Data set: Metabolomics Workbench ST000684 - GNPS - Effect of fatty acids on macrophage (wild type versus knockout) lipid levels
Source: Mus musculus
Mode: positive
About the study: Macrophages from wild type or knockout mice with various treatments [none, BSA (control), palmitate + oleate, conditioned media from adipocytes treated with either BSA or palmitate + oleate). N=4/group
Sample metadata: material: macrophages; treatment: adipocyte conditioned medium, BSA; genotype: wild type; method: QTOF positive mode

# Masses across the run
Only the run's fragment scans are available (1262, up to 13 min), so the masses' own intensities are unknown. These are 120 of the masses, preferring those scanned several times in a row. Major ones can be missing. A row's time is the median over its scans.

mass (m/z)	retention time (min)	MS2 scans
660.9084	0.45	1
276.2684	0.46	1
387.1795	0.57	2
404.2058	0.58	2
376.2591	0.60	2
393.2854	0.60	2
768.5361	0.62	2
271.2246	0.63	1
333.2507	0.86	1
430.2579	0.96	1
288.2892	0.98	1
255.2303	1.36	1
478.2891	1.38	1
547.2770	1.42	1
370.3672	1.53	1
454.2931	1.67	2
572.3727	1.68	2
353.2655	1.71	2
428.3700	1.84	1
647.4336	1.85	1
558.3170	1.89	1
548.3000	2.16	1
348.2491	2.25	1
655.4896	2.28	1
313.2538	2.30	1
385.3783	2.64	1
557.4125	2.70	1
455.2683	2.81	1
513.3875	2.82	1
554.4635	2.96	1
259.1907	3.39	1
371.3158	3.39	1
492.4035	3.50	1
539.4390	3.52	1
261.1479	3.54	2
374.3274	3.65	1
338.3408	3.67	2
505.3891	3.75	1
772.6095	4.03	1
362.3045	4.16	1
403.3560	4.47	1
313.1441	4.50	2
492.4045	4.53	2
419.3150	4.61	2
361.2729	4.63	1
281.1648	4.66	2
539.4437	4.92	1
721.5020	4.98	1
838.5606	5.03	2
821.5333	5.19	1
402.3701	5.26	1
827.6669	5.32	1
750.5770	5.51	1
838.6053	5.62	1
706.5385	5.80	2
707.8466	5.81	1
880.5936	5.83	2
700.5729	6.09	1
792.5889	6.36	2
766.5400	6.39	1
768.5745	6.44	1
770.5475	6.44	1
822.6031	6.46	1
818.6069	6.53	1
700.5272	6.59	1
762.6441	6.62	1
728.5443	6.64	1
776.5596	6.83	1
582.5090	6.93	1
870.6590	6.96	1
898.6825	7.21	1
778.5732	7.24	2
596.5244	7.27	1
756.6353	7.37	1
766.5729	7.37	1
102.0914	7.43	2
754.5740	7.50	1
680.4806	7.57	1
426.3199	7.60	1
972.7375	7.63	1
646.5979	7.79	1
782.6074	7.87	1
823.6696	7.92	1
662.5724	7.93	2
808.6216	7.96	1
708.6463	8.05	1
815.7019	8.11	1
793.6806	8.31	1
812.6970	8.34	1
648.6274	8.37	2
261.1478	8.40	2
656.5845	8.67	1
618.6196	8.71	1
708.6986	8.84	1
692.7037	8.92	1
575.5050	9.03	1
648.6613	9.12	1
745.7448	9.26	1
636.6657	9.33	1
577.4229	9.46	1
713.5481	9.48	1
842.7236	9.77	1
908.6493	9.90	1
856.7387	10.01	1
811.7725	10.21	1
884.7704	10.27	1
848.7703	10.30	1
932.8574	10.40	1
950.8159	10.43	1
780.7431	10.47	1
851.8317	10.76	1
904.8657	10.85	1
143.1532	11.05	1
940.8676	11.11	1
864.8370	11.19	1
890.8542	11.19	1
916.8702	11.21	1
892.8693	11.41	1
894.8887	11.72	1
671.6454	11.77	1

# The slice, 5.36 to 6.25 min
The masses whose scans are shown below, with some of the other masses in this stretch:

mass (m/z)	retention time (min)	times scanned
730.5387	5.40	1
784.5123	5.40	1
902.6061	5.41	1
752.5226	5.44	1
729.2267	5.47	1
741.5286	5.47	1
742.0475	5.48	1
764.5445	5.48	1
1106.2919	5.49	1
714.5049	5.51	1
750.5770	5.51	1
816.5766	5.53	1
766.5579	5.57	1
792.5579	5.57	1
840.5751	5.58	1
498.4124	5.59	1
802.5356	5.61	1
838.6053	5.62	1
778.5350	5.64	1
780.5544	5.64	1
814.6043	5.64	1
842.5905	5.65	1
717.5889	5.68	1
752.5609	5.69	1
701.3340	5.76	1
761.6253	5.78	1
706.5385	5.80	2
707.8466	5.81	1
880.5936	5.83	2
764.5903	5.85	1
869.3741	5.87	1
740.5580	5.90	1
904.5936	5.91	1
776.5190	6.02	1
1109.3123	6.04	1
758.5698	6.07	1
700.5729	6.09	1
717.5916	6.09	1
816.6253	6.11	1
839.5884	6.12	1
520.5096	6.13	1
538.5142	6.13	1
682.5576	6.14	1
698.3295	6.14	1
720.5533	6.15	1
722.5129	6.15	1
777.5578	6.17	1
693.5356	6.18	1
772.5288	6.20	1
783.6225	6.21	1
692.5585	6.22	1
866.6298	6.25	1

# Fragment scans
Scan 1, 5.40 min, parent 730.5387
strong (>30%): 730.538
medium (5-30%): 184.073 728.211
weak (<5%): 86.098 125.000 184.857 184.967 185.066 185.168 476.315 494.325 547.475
[M+H]+ of PC 32:2, C40H76NO8P (rule-based lipid annotation).
Peak formulas, by exact mass: m/z 125.000 C2H6O4P+; m/z 184.073 C5H15NO4P+; m/z 476.315 C24H47NO6P+; m/z 494.325 C24H49NO7P+; m/z 730.538 C40H77NO8P+ (precursor)

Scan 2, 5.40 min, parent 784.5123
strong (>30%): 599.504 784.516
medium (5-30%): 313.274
Composition C42H75NO10P+; not identified further. Class: Glycerophospholipids.
Peak formulas, by exact mass: m/z 313.274 C19H37O3+; m/z 599.504 C39H67O4+; m/z 784.516 C42H75NO10P+ (precursor)

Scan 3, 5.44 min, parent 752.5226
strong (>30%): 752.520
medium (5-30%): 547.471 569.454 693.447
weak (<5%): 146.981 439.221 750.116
Elutes with scan 1, and the two masses fit one molecule, C40H76NO8P, as [M+H]+ there and [M+Na]+ here. So this ion is probably C40H76NNaO8P+.
Peak formulas, by exact mass: m/z 146.981 C2H5NaO4P+; m/z 693.447 C37H67NaO8P+ (C3H9N lost); m/z 752.520 C40H76NNaO8P+ (precursor)

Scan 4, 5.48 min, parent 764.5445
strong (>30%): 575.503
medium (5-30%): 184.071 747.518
Level 3: PG 34:2 | C40H75O10P | [M+NH4]+.
Peak formulas, by exact mass: m/z 575.503 C37H67O4+; m/z 747.518 C40H76O10P+ (NH3 lost)

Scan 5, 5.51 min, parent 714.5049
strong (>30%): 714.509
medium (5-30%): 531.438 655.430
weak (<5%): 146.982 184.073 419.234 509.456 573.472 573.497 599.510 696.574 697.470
Likely formula C37H74NO8P ([M+Na]+, ion C37H74NNaO8P+). Class: Glycerophospholipids.
Peak formulas, by exact mass: m/z 146.982 C2H5NaO4P+; m/z 655.430 C34H65NaO8P+ (C3H9N lost); m/z 714.509 C37H74NNaO8P+ (precursor)

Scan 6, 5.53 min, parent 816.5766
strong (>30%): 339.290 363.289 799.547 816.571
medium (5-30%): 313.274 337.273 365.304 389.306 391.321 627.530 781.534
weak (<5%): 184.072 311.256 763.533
Likely formula C44H79O10P ([M+NH4]+, ion C44H83NO10P+).
Peak formulas, by exact mass: m/z 311.256 C19H35O3+; m/z 313.274 C19H37O3+; m/z 337.273 C21H37O3+; m/z 339.290 C21H39O3+; m/z 363.289 C23H39O3+; m/z 365.304 C23H41O3+; m/z 389.306 C25H41O3+; m/z 391.321 C25H43O3+; m/z 781.534 C44H78O9P+ (H2O + NH3 lost); m/z 799.547 C44H80O10P+ (NH3 lost); m/z 816.571 C44H83NO10P+ (precursor)

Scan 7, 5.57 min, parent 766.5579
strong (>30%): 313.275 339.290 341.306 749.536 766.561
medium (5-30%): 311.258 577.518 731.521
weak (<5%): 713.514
Likely formula C40H77O10P ([M+NH4]+, ion C40H81NO10P+).
Peak formulas, by exact mass: m/z 311.258 C19H35O3+; m/z 313.275 C19H37O3+; m/z 339.290 C21H39O3+; m/z 341.306 C21H41O3+; m/z 577.518 C37H69O4+; m/z 731.521 C40H76O9P+ (H2O + NH3 lost); m/z 749.536 C40H78O10P+ (NH3 lost); m/z 766.561 C40H81NO10P+ (precursor)

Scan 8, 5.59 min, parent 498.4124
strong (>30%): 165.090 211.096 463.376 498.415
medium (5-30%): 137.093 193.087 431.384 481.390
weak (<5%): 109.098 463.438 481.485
Likely formula C29H52O5 ([M+NH4]+, ion C29H56NO5+).
Peak formulas, by exact mass: m/z 165.090 C10H13O2+; m/z 211.096 C11H15O4+; m/z 463.376 C29H51O4+ (H2O + NH3 lost); m/z 481.390 C29H53O5+ (NH3 lost); m/z 498.415 C29H56NO5+ (precursor)

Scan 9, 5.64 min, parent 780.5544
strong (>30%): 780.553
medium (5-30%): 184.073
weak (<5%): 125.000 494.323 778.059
Level 3: PC 36:5 | C44H78NO8P | [M+H]+.
Peak formulas, by exact mass: m/z 125.000 C2H6O4P+; m/z 184.073 C5H15NO4P+; m/z 780.553 C44H79NO8P+ (precursor)

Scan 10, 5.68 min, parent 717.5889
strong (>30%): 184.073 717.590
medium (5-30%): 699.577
[M+H]+ of SM 35:1;O2, C40H81N2O6P (rule-based lipid annotation).
Peak formulas, by exact mass: m/z 184.073 C5H15NO4P+; m/z 699.577 C40H80N2O5P+ (H2O lost); m/z 717.590 C40H82N2O6P+ (precursor)

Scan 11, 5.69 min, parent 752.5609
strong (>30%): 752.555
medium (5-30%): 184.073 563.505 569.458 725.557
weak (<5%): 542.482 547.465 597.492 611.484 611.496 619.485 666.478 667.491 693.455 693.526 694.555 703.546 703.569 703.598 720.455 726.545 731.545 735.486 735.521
Tentative composition C43H79NO7P+. This scan alone may not settle the call.
Peak formulas, by exact mass: m/z 184.073 C5H15NO4P+; m/z 619.485 C38H68O4P+; m/z 666.478 C42H67O4P+•; m/z 726.545 C41H77NO7P+ (C2H2 lost); m/z 752.555 C43H79NO7P+ (precursor)

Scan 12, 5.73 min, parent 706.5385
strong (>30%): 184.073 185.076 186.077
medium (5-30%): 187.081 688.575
PC 30:0, C38H76NO8P, [M+H]+; phosphatidylcholine by its class-specific fragments.
Peak formulas, by exact mass: m/z 184.073 C5H15NO4P+

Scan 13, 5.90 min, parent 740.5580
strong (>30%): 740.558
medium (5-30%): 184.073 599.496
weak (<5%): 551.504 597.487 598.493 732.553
Level 3: PC O-34:4 | C42H78NO7P | [M+H]+.
Peak formulas, by exact mass: m/z 184.073 C5H15NO4P+; m/z 551.504 C35H67O4+; m/z 598.493 C35H69NO4P+; m/z 740.558 C42H79NO7P+ (precursor)

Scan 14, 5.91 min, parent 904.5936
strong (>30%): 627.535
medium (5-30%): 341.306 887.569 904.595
Likely formula C47H83O13P ([M+NH4]+, ion C47H87NO13P+). Class: Glycerophospholipids.
Peak formulas, by exact mass: m/z 341.306 C21H41O3+; m/z 627.535 C41H71O4+; m/z 904.595 C47H87NO13P+ (precursor)

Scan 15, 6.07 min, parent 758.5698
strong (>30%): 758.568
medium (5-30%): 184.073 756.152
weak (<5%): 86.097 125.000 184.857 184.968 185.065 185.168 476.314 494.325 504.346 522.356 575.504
PC 34:2, C42H80NO8P, [M+H]+; phosphatidylcholine by its class-specific fragments.
Peak formulas, by exact mass: m/z 125.000 C2H6O4P+; m/z 184.073 C5H15NO4P+; m/z 494.325 C24H49NO7P+; m/z 522.356 C26H53NO7P+; m/z 758.568 C42H81NO8P+ (precursor)

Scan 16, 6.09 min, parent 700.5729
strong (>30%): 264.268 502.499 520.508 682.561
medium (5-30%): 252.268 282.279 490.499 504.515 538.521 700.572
Lipid: HexCer 18:1;O2/16:0 (C40H77NO8, [M+H]+). Double-bond positions are not determined.
Peak formulas, by exact mass: m/z 252.268 C17H34N+; m/z 264.268 C18H34N+; m/z 282.279 C18H36NO+; m/z 490.499 C33H64NO+; m/z 502.499 C34H64NO+; m/z 504.515 C34H66NO+; m/z 520.508 C34H66NO2+; m/z 538.521 C34H68NO3+; m/z 682.561 C40H76NO7+ (H2O lost); m/z 700.572 C40H78NO8+ (precursor)

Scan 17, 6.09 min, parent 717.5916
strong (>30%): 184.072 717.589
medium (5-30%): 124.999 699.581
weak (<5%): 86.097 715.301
Fragments are those of a sphingomyelin. Mass fits SM 35:1;O2, C40H81N2O6P, as [M+H]+.
Peak formulas, by exact mass: m/z 124.999 C2H6O4P+; m/z 184.072 C5H15NO4P+; m/z 699.581 C40H80N2O5P+ (H2O lost); m/z 717.589 C40H82N2O6P+ (precursor)

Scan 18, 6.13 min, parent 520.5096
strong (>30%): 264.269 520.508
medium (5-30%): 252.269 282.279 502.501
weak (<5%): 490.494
Composition C34H66NO2+; not identified further. Class: Sphingolipids.
Peak formulas, by exact mass: m/z 252.269 C17H34N+; m/z 264.269 C18H34N+; m/z 282.279 C18H36NO+; m/z 520.508 C34H66NO2+ (precursor)

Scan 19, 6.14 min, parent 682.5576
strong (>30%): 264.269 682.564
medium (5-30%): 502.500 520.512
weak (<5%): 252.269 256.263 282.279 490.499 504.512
Likely the lipid HexCer 34:1;O2 (C40H77NO8, [M+H-H2O]+).
Peak formulas, by exact mass: m/z 252.269 C17H34N+; m/z 264.269 C18H34N+; m/z 282.279 C18H36NO+; m/z 490.499 C33H64NO+; m/z 502.500 C34H64NO+; m/z 504.512 C34H66NO+; m/z 682.564 C40H76NO7+ (precursor)

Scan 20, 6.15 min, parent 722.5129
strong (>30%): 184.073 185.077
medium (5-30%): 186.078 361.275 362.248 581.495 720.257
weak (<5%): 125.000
Composition C41H73NO7P+; not identified further. Class: Glycerophospholipids.
Peak formulas, by exact mass: m/z 184.073 C5H15NO4P+; m/z 361.275 C23H37O3+; m/z 362.248 C25H32NO+; m/z 581.495 C39H65O3+

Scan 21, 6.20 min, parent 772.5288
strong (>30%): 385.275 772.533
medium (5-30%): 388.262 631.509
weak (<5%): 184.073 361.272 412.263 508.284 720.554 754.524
Formula only (level 4): ion C45H75NO7P+; adduct uncertain.
Peak formulas, by exact mass: m/z 184.073 C5H15NO4P+; m/z 361.272 C23H37O3+; m/z 385.275 C25H37O3+; m/z 508.284 C27H43NO6P+; m/z 631.509 C43H67O3+; m/z 772.533 C45H75NO7P+ (precursor)

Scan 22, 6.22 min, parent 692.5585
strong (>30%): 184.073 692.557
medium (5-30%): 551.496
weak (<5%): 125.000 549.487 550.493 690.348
Lipid: PC O-30:0 (C38H78NO7P, [M+H]+).
Peak formulas, by exact mass: m/z 125.000 C2H6O4P+; m/z 184.073 C5H15NO4P+; m/z 549.487 C35H65O4+; m/z 550.493 C31H69NO4P+; m/z 692.557 C38H79NO7P+ (precursor)

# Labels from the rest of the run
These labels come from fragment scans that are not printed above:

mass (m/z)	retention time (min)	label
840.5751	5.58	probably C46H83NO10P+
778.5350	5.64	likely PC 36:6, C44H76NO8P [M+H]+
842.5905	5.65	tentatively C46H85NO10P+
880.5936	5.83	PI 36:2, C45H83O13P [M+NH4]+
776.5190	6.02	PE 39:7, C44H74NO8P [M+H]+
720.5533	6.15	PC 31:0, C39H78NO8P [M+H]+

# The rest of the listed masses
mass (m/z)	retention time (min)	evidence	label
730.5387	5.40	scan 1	PC 32:2, C40H76NO8P [M+H]+
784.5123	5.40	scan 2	C42H75NO10P+
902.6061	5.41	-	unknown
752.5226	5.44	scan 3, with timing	probably [M+Na]+ of the molecule that gives 730.5387 (PC 32:2)
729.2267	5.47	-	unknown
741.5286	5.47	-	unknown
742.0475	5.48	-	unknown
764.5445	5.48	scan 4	PG 34:2 or its isomer BMP, C40H75O10P [M+NH4]+
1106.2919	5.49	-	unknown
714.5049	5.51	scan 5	probably C37H74NO8P [M+Na]+
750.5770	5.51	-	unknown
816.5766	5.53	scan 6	probably C44H79O10P [M+NH4]+
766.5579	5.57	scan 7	probably C40H77O10P [M+NH4]+
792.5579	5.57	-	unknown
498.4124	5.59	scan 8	probably C29H52O5 [M+NH4]+
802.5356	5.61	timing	probably [M+Na]+ of the molecule that gives 780.5544 (PC 36:5)
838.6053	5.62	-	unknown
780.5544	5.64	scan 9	PC 36:5, C44H78NO8P [M+H]+
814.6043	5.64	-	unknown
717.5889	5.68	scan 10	SM 35:1;O2, C40H81N2O6P [M+H]+
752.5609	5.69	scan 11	tentatively C43H79NO7P+
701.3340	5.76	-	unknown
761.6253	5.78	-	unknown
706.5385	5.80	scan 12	PC 30:0, C38H76NO8P [M+H]+
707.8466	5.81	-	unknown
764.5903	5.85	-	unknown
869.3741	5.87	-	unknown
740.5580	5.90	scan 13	PC O-34:4, C42H78NO7P [M+H]+
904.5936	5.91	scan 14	probably C47H83O13P [M+NH4]+
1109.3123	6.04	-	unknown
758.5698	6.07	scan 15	PC 34:2, C42H80NO8P [M+H]+
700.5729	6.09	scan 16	HexCer 18:1;O2/16:0, C40H77NO8 [M+H]+
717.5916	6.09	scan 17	SM 35:1;O2, C40H81N2O6P [M+H]+
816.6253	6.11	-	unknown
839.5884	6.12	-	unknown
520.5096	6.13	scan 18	C34H66NO2+
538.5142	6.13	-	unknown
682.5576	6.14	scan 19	likely HexCer 34:1;O2, C40H77NO8 [M+H-H2O]+
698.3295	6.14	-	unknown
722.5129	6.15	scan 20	C41H73NO7P+
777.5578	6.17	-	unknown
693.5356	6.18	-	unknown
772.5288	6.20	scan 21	C45H75NO7P+
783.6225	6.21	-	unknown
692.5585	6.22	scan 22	PC O-30:0, C38H78NO7P [M+H]+
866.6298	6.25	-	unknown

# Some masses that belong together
- At 5.40 min, 2 masses probably come from one molecule, PC 32:2 (C40H76NO8P): 730.5387 [M+H]+ and 752.5226 [M+Na]+.
- At 5.64 min, 2 masses probably come from one molecule, PC 36:5 (C44H78NO8P): 780.5544 [M+H]+ and 802.5356 [M+Na]+.